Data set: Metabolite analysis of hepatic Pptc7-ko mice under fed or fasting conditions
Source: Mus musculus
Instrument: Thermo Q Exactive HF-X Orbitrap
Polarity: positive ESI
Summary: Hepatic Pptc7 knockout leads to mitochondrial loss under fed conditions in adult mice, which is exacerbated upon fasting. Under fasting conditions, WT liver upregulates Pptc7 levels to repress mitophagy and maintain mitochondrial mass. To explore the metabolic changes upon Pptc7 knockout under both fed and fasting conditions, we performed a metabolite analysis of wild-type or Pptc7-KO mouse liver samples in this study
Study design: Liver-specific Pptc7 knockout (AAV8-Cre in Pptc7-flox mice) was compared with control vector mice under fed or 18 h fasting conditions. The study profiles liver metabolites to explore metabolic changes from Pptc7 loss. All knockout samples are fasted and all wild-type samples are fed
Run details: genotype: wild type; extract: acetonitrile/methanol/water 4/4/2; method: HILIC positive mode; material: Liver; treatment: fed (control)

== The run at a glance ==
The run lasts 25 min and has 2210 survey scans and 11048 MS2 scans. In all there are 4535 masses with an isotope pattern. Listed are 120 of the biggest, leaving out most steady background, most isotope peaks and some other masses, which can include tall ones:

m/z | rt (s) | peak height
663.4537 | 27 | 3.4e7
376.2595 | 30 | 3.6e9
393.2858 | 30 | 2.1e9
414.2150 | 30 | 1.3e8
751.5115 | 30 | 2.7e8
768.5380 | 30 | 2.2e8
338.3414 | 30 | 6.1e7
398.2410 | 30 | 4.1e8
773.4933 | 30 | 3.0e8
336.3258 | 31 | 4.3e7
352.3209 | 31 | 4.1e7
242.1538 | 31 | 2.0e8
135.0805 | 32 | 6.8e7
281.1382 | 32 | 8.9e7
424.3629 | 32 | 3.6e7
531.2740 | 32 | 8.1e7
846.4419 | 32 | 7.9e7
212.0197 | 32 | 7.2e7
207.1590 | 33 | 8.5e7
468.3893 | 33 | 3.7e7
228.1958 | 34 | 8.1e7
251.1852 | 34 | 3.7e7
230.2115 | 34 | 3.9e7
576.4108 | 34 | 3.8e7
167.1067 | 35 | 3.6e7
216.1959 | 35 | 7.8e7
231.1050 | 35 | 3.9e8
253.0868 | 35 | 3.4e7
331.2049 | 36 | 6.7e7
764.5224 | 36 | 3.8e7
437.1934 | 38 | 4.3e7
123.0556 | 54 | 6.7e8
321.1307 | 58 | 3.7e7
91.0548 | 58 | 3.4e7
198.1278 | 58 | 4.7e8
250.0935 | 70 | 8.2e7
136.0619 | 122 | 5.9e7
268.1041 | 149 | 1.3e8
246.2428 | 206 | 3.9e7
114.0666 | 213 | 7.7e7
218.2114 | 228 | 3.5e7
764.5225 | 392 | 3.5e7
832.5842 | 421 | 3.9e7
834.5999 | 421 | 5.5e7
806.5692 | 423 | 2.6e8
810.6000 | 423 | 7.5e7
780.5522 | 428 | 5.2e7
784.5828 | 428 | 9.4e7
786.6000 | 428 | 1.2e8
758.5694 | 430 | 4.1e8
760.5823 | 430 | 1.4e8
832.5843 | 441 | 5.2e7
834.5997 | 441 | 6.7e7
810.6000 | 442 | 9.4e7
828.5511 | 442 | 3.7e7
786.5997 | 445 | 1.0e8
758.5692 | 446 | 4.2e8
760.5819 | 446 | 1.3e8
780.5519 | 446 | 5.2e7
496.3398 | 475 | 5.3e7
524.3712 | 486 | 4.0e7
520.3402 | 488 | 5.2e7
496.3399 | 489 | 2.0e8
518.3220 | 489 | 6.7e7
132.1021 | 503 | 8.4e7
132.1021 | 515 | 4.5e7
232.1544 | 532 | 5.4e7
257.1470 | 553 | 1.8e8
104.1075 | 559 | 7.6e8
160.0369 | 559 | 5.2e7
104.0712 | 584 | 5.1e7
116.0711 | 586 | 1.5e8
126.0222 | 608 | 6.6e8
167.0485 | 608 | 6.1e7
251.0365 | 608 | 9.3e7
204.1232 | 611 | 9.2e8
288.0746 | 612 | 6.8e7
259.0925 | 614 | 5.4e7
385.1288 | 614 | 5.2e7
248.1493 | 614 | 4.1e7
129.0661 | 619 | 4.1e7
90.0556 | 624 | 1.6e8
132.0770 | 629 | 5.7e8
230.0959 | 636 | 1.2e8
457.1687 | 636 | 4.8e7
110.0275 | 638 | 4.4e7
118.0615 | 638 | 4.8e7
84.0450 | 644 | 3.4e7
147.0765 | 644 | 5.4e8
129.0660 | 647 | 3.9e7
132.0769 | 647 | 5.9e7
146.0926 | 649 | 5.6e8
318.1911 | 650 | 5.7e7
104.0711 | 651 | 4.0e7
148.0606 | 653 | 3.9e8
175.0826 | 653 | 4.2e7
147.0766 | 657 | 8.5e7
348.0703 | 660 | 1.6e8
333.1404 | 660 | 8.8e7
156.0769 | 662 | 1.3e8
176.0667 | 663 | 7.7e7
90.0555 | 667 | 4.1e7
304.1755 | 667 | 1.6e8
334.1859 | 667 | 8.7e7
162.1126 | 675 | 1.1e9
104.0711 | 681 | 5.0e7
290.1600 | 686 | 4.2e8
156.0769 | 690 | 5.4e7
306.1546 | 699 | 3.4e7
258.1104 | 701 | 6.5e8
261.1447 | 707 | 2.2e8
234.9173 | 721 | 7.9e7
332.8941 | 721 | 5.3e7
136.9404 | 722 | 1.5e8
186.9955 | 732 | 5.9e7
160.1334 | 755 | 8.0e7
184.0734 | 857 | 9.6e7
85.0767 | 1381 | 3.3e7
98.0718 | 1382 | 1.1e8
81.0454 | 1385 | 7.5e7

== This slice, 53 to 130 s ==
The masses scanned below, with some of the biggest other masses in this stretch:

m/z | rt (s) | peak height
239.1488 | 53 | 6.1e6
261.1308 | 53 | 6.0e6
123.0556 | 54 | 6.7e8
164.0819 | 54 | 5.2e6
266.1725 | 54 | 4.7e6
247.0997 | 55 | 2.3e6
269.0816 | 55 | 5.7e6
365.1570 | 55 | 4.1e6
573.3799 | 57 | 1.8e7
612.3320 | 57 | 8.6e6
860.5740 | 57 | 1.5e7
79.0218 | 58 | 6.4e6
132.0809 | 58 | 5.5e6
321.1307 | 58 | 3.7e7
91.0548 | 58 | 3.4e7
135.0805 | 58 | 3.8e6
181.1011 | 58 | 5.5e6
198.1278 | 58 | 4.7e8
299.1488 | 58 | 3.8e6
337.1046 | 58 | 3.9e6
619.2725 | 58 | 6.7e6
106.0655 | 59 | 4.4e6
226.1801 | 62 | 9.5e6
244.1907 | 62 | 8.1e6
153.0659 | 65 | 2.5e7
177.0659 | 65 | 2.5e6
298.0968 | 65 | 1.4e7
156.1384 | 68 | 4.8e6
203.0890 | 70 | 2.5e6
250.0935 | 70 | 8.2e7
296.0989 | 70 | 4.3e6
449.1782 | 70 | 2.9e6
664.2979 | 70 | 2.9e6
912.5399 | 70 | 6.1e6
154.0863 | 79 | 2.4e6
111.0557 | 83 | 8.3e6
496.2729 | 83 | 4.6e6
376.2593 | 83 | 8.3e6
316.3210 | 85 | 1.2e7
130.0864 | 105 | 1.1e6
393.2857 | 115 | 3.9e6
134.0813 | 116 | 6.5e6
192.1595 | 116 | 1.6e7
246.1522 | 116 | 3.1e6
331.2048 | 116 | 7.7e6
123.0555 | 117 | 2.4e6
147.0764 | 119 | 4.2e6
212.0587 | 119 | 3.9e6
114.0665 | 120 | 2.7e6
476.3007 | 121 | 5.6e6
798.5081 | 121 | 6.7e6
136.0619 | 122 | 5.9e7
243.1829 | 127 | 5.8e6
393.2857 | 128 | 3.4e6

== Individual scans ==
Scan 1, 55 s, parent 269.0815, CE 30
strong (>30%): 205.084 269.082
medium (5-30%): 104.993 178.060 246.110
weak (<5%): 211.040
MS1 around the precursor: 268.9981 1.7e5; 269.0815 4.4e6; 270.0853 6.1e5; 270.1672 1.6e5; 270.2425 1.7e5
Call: Unassigned.

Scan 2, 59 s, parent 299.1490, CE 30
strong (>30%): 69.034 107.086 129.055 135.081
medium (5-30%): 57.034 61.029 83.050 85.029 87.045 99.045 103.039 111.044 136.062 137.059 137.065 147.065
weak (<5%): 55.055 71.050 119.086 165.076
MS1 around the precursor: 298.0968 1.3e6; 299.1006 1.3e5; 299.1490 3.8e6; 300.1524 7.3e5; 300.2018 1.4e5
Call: Ion C15H23O6+, likely [M+H]+ of C15H22O6; structure open. Confidence 0.98.
Peak assignments: 147.065 C6H11O4+ (loss of C9H12O2); 135.081 C9H11O+ (loss of C6H12O5); 129.055 C6H9O3+ (loss of C9H14O3); 119.086 C9H11+ (loss of C6H12O6); 111.044 C6H7O2+ (loss of C9H16O4); 107.086 C8H11+ (loss of C7H12O6); 103.039 C4H7O3+ (loss of C11H16O3); 99.045 C5H7O2+; 87.045 C4H7O2+; 85.029 C4H5O2+; 83.050 C5H7O+; 69.034 C4H5O+; 61.029 C2H5O2+; 57.034 C3H5O+
Ranked candidates for C15H22O6 [M+H]+: 14% Cc1ccc(C2OCC(O)C(C(O)C(O)CO)O2)cc1C; 11% Cc1ccc(C2OC(CO)C(O)C(C(O)CO)O2)cc1C; 5% Cc1ccc(C2OCC(O)C(C(O)C(O)CO)O2)c(C)c1; 70% not listed

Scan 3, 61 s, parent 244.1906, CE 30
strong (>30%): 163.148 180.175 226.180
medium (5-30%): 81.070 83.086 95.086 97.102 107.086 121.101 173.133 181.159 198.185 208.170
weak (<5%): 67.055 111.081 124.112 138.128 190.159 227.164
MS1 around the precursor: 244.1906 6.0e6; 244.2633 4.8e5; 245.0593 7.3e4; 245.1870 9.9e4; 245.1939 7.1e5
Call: Ion C13H26NO3+, likely [M+H]+ of C13H25NO3; structure open. Confidence 0.99. Class: Fatty Acyls.
Peak assignments: 227.164 C13H23O3+ (loss of NH3); 226.180 C13H24NO2+ (loss of H2O); 208.170 C13H22NO+ (loss of 2 H2O); 198.185 C12H24NO+ (loss of CH2O2); 181.159 C12H21O+ (loss of CH5NO2); 180.175 C12H22N+ (loss of CH2O2 + H2O); 173.133 C13H17+; 163.148 C12H19+; 124.112 C8H14N+ (loss of C5H12O3); 121.101 C9H13+; 107.086 C8H11+; 97.102 C7H13+ (loss of C6H13NO3); 95.086 C7H11+ (loss of C6H15NO3); 83.086 C6H11+ (loss of C7H15NO3); 81.070 C6H9+ (loss of C7H17NO3)
Ranked candidates for C13H25NO3 [M+H]+: 21% 13-amino-13-oxotridecanoic acid, NC(=O)CCCCCCCCCCCC(=O)O (in silico); 79% not listed

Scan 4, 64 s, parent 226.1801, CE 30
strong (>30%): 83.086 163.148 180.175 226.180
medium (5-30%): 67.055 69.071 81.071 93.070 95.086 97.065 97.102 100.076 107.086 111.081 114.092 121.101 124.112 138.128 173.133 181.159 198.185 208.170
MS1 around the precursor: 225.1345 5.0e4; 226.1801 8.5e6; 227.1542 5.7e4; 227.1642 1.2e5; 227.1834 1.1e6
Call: Comes out with scan 3, and together they fit one molecule, C13H25NO3, as [M+H]+ there and [M+H-H2O]+ here. The ion is then C13H24NO2+.
Peak assignments: 226.180 C13H24NO2+ precursor; 208.170 C13H22NO+ (loss of H2O); 198.185 C12H24NO+ (loss of CO); 181.159 C12H21O+ (loss of CH3NO); 180.175 C12H22N+ (loss of CH2O2); 173.133 C13H17+ (loss of 2 H2O + NH3); 163.148 C12H19+ (loss of CH5NO2); 138.128 C9H16N+ (loss of C4H8O2); 124.112 C8H14N+ (loss of C5H10O2); 121.101 C9H13+ (loss of C4H11NO2); 114.092 C6H12NO+ (loss of C7H12O); 111.081 C7H11O+ (loss of C6H13NO); 107.086 C8H11+ (loss of C5H13NO2); 100.076 C5H10NO+ (loss of C8H14O); 97.102 C7H13+ (loss of C6H11NO2); 97.065 C6H9O+ (loss of C7H15NO); 95.086 C7H11+ (loss of C6H13NO2); 93.070 C7H9+ (loss of C6H15NO2); 83.086 C6H11+ (loss of C7H13NO2); 81.071 C6H9+ (loss of C7H15NO2); 69.071 C5H9+ (loss of C8H15NO2); 67.055 C5H7+ (loss of C8H17NO2)

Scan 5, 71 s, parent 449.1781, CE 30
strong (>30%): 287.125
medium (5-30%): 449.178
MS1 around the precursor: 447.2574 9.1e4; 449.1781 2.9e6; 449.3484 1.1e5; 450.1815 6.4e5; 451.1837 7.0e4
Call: Tentative composition C21H30NaO9+. Confidence 0.90.
Peak assignments: 449.178 C21H30NaO9+ precursor; 287.125 C15H20NaO4+ (loss of C6H10O5)

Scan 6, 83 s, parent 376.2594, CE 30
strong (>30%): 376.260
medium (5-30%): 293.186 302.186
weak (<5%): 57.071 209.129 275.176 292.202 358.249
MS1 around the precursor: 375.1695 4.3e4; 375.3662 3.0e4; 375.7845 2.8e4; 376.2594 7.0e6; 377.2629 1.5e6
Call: Ion formula C21H34N3O3+; adduct and structure open. Confidence 0.93. Class: Benzene and substituted derivatives.
Peak assignments: 376.260 C21H34N3O3+ precursor; 358.249 C21H32N3O2+ (loss of H2O); 302.186 C17H24N3O2+ (loss of C4H10O); 293.186 C16H25N2O3+ (loss of C5H9N); 292.202 C16H26N3O2+ (loss of C5H8O); 275.176 C16H23N2O2+ (loss of C5H11NO); 209.129 C11H17N2O2+ (loss of C10H17NO); 57.071 C4H9+

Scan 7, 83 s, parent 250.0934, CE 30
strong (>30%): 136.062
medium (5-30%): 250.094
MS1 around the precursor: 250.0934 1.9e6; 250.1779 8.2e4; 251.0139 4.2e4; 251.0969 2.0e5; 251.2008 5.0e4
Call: Ion formula C10H12N5O3+; adduct and structure open. Another ion of the same compound would help confirm this. Confidence 0.96.
Peak assignments: 250.094 C10H12N5O3+ precursor; 136.062 C5H6N5+ (loss of C5H6O3)

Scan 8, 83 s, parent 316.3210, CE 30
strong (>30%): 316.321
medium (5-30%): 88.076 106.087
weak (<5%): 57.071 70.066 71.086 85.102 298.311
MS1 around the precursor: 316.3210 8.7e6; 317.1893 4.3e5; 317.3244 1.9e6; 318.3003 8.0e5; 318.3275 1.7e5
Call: Ion formula C19H42NO2+; adduct and structure open. Confidence 1.00.
Peak assignments: 316.321 C19H42NO2+ precursor; 298.311 C19H40NO+ (loss of H2O); 85.102 C6H13+; 71.086 C5H11+; 57.071 C4H9+

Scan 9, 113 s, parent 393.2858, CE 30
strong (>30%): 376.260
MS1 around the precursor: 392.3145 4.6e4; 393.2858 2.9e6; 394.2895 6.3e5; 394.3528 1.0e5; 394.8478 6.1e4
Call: Tentative composition C21H37N4O3+. Confidence 0.68.
Peak assignments: 376.260 C21H34N3O3+ (loss of NH3)
Ranked candidates for C21H33N3O3 [M+NH4]+: 50% CC(C)(C)C(=O)Nc1cc(NC(=O)C(C)(C)C)cc(NC(=O)C(C)(C)C)c1; 50% not listed

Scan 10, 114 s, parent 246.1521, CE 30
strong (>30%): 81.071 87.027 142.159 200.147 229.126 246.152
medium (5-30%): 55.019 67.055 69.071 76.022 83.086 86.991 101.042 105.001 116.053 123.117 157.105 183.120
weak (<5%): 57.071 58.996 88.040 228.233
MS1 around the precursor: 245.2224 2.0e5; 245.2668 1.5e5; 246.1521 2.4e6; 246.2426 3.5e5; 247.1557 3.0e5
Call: Likely 2-octyl-1,3-thiazolidine-4-carboxylic acid, CCCCCCCCC1NC(C(=O)O)CS1 (C12H23NO2S, [M+H]+). Confidence 0.70. Class: Carboxylic acids and derivatives.
Peak assignments: 246.152 C12H24NO2S+ precursor; 229.126 C12H21O2S+ (loss of NH3); 200.147 C11H22NS+ (loss of CH2O2); 183.120 C11H19S+ (loss of CH5NO2); 157.105 C9H17S+ (loss of C3H7NO2); 142.159 C9H20N+ (loss of C3H4O2S); 123.117 C9H15+ (loss of C3H9NO2S); 116.053 C5H10NS+ (loss of C7H14O2); 105.001 C3H5O2S+ (loss of C9H19N); 101.042 C5H9S+ (loss of C7H15NO2); 88.040 C3H6NO2+ (loss of C9H18S); 87.027 C4H7S+ (loss of C8H17NO2); 86.991 C3H3OS+ (loss of C9H21NO); 83.086 C6H11+ (loss of C6H13NO2S); 81.071 C6H9+ (loss of C6H15NO2S); 76.022 C2H6NS+ (loss of C10H18O2); 69.071 C5H9+ (loss of C7H15NO2S); 67.055 C5H7+ (loss of C7H17NO2S); 58.996 C2H3S+ (loss of C10H21NO2); 57.071 C4H9+ (loss of C8H15NO2S); 55.019 C3H3O+ (loss of C9H21NOS)
Ranked candidates for C12H23NO2S [M+H]+: 70% 2-octyl-1,3-thiazolidine-4-carboxylic acid, CCCCCCCCC1NC(C(=O)O)CS1; 30% not listed

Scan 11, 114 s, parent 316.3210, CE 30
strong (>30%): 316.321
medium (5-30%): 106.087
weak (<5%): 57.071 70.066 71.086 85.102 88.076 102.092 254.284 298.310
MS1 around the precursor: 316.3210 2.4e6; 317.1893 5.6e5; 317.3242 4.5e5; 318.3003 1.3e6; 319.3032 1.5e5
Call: [M+H]+ of C19H41NO2; a weak lead is 2-[2-hydroxyethyl(pentadecyl)amino]ethanol, CCCCCCCCCCCCCCCN(CCO)CCO or something close to it. Confidence 0.54.
Peak assignments: 316.321 C19H42NO2+ precursor; 298.310 C19H40NO+ (loss of H2O); 254.284 C17H36N+ (loss of C2H6O2); 106.087 C4H12NO2+; 102.092 C5H12NO+; 88.076 C4H10NO+; 85.102 C6H13+; 71.086 C5H11+; 70.066 C4H8N+; 57.071 C4H9+

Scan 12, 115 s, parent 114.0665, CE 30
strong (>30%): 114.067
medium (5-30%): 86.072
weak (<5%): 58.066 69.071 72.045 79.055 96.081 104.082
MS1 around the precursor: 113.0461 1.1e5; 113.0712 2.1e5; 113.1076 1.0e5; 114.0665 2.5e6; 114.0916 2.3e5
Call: [M+H]+ of C4H7N3O; a weak lead is Creatinine, CN1CC(=O)NC1=N or something close to it. Confidence 0.54. Class: Carboxylic acids and derivatives.
Peak assignments: 114.067 C4H8N3O+ precursor; 86.072 C3H8N3+ (loss of CO); 72.045 C3H6NO+ (loss of CH2N2); 58.066 C3H8N+ (loss of CN2O)
Ranked candidates: 27% Creatinine, CN1CC(=O)NC1=N as [M+H]+; 7% Creatine, CN(CC(=O)O)C(=N)N as [M+H-H2O]+; 66% not listed

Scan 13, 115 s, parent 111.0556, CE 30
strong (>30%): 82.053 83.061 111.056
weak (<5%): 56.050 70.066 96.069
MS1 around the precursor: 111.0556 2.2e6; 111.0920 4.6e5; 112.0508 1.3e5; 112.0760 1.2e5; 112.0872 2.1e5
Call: Tentatively Imidazole-4-acetaldehyde, O=CCc1c[nH]cn1 (C5H6N2O, [M+H]+). Confidence 0.58. Class: Azoles.
Peak assignments: 111.056 C5H7N2O+ precursor; 83.061 C4H7N2+ (loss of CO)
Ranked candidates for C5H6N2O [M+H]+: 58% Imidazole-4-acetaldehyde, O=CCc1c[nH]cn1; 42% not listed

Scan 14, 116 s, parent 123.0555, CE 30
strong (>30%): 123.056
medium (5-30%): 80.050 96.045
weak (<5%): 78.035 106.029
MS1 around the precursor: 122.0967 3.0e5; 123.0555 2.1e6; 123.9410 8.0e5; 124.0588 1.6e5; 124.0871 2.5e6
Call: Likely Nicotinamide, NC(=O)c1cccnc1 or a close isomer (C6H6N2O, [M+H]+). Confidence 0.73.
Peak assignments: 123.056 C6H7N2O+ precursor; 106.029 C6H4NO+ (loss of NH3); 96.045 C5H6NO+ (loss of HCN); 80.050 C5H6N+ (loss of HNCO); 78.035 C5H4N+ (loss of CH3NO)
Ranked candidates for C6H6N2O [M+H]+: 45% Nicotinamide, NC(=O)c1cccnc1; 55% not listed

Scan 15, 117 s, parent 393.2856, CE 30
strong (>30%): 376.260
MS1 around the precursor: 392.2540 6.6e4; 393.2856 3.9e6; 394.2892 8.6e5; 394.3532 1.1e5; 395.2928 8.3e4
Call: Tentative composition C21H37N4O3+. Confidence 0.63.
Peak assignments: 376.260 C21H34N3O3+ (loss of NH3)
Ranked candidates for C21H33N3O3 [M+NH4]+: 45% CC(C)(C)C(=O)Nc1cc(NC(=O)C(C)(C)C)cc(NC(=O)C(C)(C)C)c1; 55% not listed

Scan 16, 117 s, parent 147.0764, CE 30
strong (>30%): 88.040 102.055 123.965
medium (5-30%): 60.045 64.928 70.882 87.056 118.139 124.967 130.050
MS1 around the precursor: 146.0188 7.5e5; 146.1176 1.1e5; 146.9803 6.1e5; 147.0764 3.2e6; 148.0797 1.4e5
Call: Tentatively Asparagine methyl ester, COC(=O)C(N)CC(N)=O (C5H10N2O3, [M+H]+). Confidence 0.61. Class: Carboxylic acids and derivatives.
Peak assignments: 130.050 C5H8NO3+ (loss of NH3); 102.055 C4H8NO2+ (loss of CH3NO); 88.040 C3H6NO2+ (loss of C2H5NO); 87.056 C3H7N2O+ (loss of C2H4O2); 60.045 C2H6NO+ (loss of C3H5NO2)
Ranked candidates for C5H10N2O3 [M+H]+: 61% Asparagine methyl ester, COC(=O)C(N)CC(N)=O; 39% not listed

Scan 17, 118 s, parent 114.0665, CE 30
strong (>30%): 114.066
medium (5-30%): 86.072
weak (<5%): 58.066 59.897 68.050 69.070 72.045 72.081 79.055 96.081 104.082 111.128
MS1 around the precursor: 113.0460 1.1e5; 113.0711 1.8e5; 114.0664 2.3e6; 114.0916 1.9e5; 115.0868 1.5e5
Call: [M+H]+ of C4H7N3O; a weak lead is Creatinine, CN1CC(=O)NC1=N or something close to it. Confidence 0.53. Class: Carboxylic acids and derivatives.
Peak assignments: 114.066 C4H8N3O+ precursor; 86.072 C3H8N3+ (loss of CO); 72.045 C3H6NO+ (loss of CH2N2); 58.066 C3H8N+ (loss of CN2O)
Ranked candidates: 26% Creatinine, CN1CC(=O)NC1=N as [M+H]+; 7% Creatine, CN(CC(=O)O)C(=N)N as [M+H-H2O]+; 67% not listed

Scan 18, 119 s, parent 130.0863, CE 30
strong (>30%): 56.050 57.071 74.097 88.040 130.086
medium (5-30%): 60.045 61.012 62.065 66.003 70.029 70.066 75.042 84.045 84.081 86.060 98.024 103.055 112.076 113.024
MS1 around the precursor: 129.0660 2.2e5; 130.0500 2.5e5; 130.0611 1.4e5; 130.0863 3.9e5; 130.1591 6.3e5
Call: Ion C6H12NO2+, likely [M+H]+ of C6H11NO2; structure open. Confidence 0.78. The spectrum may be mixed.
Peak assignments: 130.086 C6H12NO2+ precursor; 112.076 C6H10NO+ (loss of H2O); 88.040 C3H6NO2+ (loss of C3H6); 86.060 C4H8NO+ (loss of C2H4O); 84.081 C5H10N+ (loss of CH2O2); 84.045 C4H6NO+ (loss of C2H6O); 74.097 C4H12N+ (loss of C2O2); 70.066 C4H8N+ (loss of C2H4O2); 70.029 C3H4NO+ (loss of C3H8O); 60.045 C2H6NO+ (loss of C4H6O); 57.071 C4H9+ (loss of C2H3NO2); 56.050 C3H6N+ (loss of C3H6O2)
Ranked candidates for C6H11NO2 [M+H]+: 14% 2-imino-4-methylpentanoic acid, CC(C)CC(=N)C(=O)O; 13% N-(2-methylpropyl)-2-oxoacetamide, CC(C)CNC(=O)C=O; 8% 2-iminohexanoic acid, CCCCC(=N)C(=O)O; 3% N-butyl-2-oxoacetamide, CCCCNC(=O)C=O; 62% not listed

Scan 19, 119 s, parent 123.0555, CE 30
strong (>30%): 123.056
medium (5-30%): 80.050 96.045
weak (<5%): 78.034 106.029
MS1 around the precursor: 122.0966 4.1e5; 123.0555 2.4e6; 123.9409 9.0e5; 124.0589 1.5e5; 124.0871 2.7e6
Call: Likely Nicotinamide, NC(=O)c1cccnc1 or a close isomer (C6H6N2O, [M+H]+). Confidence 0.72. Class: Pyridines and derivatives.
Peak assignments: 123.056 C6H7N2O+ precursor; 106.029 C6H4NO+ (loss of NH3); 96.045 C5H6NO+ (loss of HCN); 80.050 C5H6N+ (loss of HNCO); 78.034 C5H4N+ (loss of CH3NO)
Ranked candidates for C6H6N2O [M+H]+: 45% Nicotinamide, NC(=O)c1cccnc1; 55% not listed

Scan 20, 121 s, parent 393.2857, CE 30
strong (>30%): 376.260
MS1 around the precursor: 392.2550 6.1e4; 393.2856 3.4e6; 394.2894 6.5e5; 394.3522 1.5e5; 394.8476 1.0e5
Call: Tentative composition C21H37N4O3+. Confidence 0.63.
Peak assignments: 376.260 C21H34N3O3+ (loss of NH3)
Ranked candidates for C21H33N3O3 [M+NH4]+: 45% CC(C)(C)C(=O)Nc1cc(NC(=O)C(C)(C)C)cc(NC(=O)C(C)(C)C)c1; 55% not listed

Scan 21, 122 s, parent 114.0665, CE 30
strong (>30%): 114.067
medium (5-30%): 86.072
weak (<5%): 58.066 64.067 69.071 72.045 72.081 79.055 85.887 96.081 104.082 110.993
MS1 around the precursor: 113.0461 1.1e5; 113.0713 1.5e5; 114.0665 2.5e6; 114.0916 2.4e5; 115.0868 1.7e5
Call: [M+H]+ of C4H7N3O; a weak lead is Creatinine, CN1CC(=O)NC1=N or something close to it. Confidence 0.53. Class: Carboxylic acids and derivatives.
Peak assignments: 114.067 C4H8N3O+ precursor; 86.072 C3H8N3+ (loss of CO); 72.045 C3H6NO+ (loss of CH2N2); 58.066 C3H8N+ (loss of CN2O)
Ranked candidates: 26% Creatinine, CN1CC(=O)NC1=N as [M+H]+; 7% Creatine, CN(CC(=O)O)C(=N)N as [M+H-H2O]+; 67% not listed

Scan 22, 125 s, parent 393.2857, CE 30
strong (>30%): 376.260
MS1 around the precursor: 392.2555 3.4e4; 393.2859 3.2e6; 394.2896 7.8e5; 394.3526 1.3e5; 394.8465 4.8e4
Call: Tentative composition C21H37N4O3+. Confidence 0.63.
Peak assignments: 376.260 C21H34N3O3+ (loss of NH3)
Ranked candidates for C21H33N3O3 [M+NH4]+: 45% CC(C)(C)C(=O)Nc1cc(NC(=O)C(C)(C)C)cc(NC(=O)C(C)(C)C)c1; 55% not listed

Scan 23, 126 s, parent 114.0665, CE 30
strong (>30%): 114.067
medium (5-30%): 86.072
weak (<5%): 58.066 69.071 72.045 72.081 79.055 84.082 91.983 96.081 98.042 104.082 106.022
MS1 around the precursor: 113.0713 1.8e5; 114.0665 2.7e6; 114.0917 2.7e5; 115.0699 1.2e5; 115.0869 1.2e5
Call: [M+H]+ of C4H7N3O; a weak lead is Creatinine, CN1CC(=O)NC1=N or something close to it. Confidence 0.53.
Peak assignments: 114.067 C4H8N3O+ precursor; 86.072 C3H8N3+ (loss of CO); 72.045 C3H6NO+ (loss of CH2N2); 58.066 C3H8N+ (loss of CN2O)
Ranked candidates: 26% Creatinine, CN1CC(=O)NC1=N as [M+H]+; 7% Creatine, CN(CC(=O)O)C(=N)N as [M+H-H2O]+; 67% not listed

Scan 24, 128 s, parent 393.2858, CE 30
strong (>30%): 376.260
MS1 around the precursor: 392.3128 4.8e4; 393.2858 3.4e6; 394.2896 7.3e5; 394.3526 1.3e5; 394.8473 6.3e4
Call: Tentative composition C21H37N4O3+. Confidence 0.63.
Peak assignments: 376.260 C21H34N3O3+ (loss of NH3)
Ranked candidates for C21H33N3O3 [M+NH4]+: 45% CC(C)(C)C(=O)Nc1cc(NC(=O)C(C)(C)C)cc(NC(=O)C(C)(C)C)c1; 55% not listed

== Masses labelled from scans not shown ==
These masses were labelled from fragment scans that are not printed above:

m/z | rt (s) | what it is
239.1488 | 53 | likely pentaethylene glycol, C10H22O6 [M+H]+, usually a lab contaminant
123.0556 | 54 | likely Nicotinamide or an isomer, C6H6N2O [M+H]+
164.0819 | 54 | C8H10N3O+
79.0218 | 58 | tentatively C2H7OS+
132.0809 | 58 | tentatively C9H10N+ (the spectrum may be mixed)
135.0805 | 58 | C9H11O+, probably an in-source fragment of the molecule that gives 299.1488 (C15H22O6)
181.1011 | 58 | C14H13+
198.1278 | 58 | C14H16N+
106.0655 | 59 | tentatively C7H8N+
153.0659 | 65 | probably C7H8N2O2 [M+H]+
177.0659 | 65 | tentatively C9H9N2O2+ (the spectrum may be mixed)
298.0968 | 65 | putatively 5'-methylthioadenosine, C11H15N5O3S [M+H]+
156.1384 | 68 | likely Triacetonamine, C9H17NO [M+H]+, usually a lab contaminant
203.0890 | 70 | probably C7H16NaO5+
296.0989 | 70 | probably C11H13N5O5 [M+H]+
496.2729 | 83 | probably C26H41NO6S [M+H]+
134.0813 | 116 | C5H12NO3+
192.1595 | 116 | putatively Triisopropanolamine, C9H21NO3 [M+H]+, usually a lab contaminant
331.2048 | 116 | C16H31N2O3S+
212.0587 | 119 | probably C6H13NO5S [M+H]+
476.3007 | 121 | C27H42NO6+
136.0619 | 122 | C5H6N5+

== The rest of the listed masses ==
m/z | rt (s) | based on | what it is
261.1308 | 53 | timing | probably [M+Na]+ of the molecule that gives 239.1488 (likely pentaethylene glycol), usually a lab contaminant
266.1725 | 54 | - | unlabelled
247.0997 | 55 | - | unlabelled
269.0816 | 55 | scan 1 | unlabelled
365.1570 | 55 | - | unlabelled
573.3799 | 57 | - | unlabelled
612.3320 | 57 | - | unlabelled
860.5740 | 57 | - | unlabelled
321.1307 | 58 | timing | probably [M+Na]+ of the molecule that gives 299.1488 (C15H22O6)
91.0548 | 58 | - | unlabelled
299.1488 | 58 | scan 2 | probably C15H22O6 [M+H]+
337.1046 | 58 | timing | probably [M+K]+ of the molecule that gives 299.1488 (C15H22O6)
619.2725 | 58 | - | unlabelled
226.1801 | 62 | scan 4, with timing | probably [M+H-H2O]+ of the molecule that gives 244.1907 (C13H25NO3)
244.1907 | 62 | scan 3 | probably C13H25NO3 [M+H]+
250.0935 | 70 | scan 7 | probably C10H12N5O3+
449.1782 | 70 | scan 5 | tentatively C21H30NaO9+
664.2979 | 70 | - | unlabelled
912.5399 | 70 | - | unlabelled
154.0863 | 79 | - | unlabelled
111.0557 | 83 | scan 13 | tentatively Imidazole-4-acetaldehyde, C5H6N2O [M+H]+
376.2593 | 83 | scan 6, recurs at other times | C21H34N3O3+ (perhaps background, or a peak's tail)
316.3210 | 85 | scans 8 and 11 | tentatively 2-[2-hydroxyethyl(pentadecyl)amino]ethanol or an isomer, C19H41NO2 [M+H]+, usually a lab contaminant
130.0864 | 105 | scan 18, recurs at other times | probably C6H11NO2 [M+H]+ (the spectrum may be mixed) (perhaps background, or a peak's tail)
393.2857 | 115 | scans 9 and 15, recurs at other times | tentatively C21H37N4O3+ (perhaps background, or a peak's tail)
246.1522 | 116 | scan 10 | likely 2-octyl-1,3-thiazolidine-4-carboxylic acid, C12H23NO2S [M+H]+
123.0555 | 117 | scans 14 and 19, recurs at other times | likely Nicotinamide or an isomer, C6H6N2O [M+H]+ (perhaps background, or a peak's tail)
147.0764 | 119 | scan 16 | tentatively Asparagine methyl ester, C5H10N2O3 [M+H]+
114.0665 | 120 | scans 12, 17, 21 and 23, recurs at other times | tentatively Creatinine or an isomer, C4H7N3O [M+H]+ (perhaps background, or a peak's tail)
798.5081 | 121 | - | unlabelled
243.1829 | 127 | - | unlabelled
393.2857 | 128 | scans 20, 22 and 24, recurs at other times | tentatively C21H37N4O3+ (perhaps background, or a peak's tail)

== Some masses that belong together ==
- At 53 s, 2 masses probably come from one molecule, likely pentaethylene glycol (C10H22O6), usually a lab contaminant: 239.1488 [M+H]+ and 261.1308 [M+Na]+.
- At 58 s, 4 masses probably come from one molecule, C15H22O6: 299.1488 [M+H]+, 321.1307 [M+Na]+, 337.1046 [M+K]+ and 135.0805 fragment.
- At 62 s, 2 masses probably come from one molecule, C13H25NO3: 244.1907 [M+H]+ and 226.1801 [M+H-H2O]+.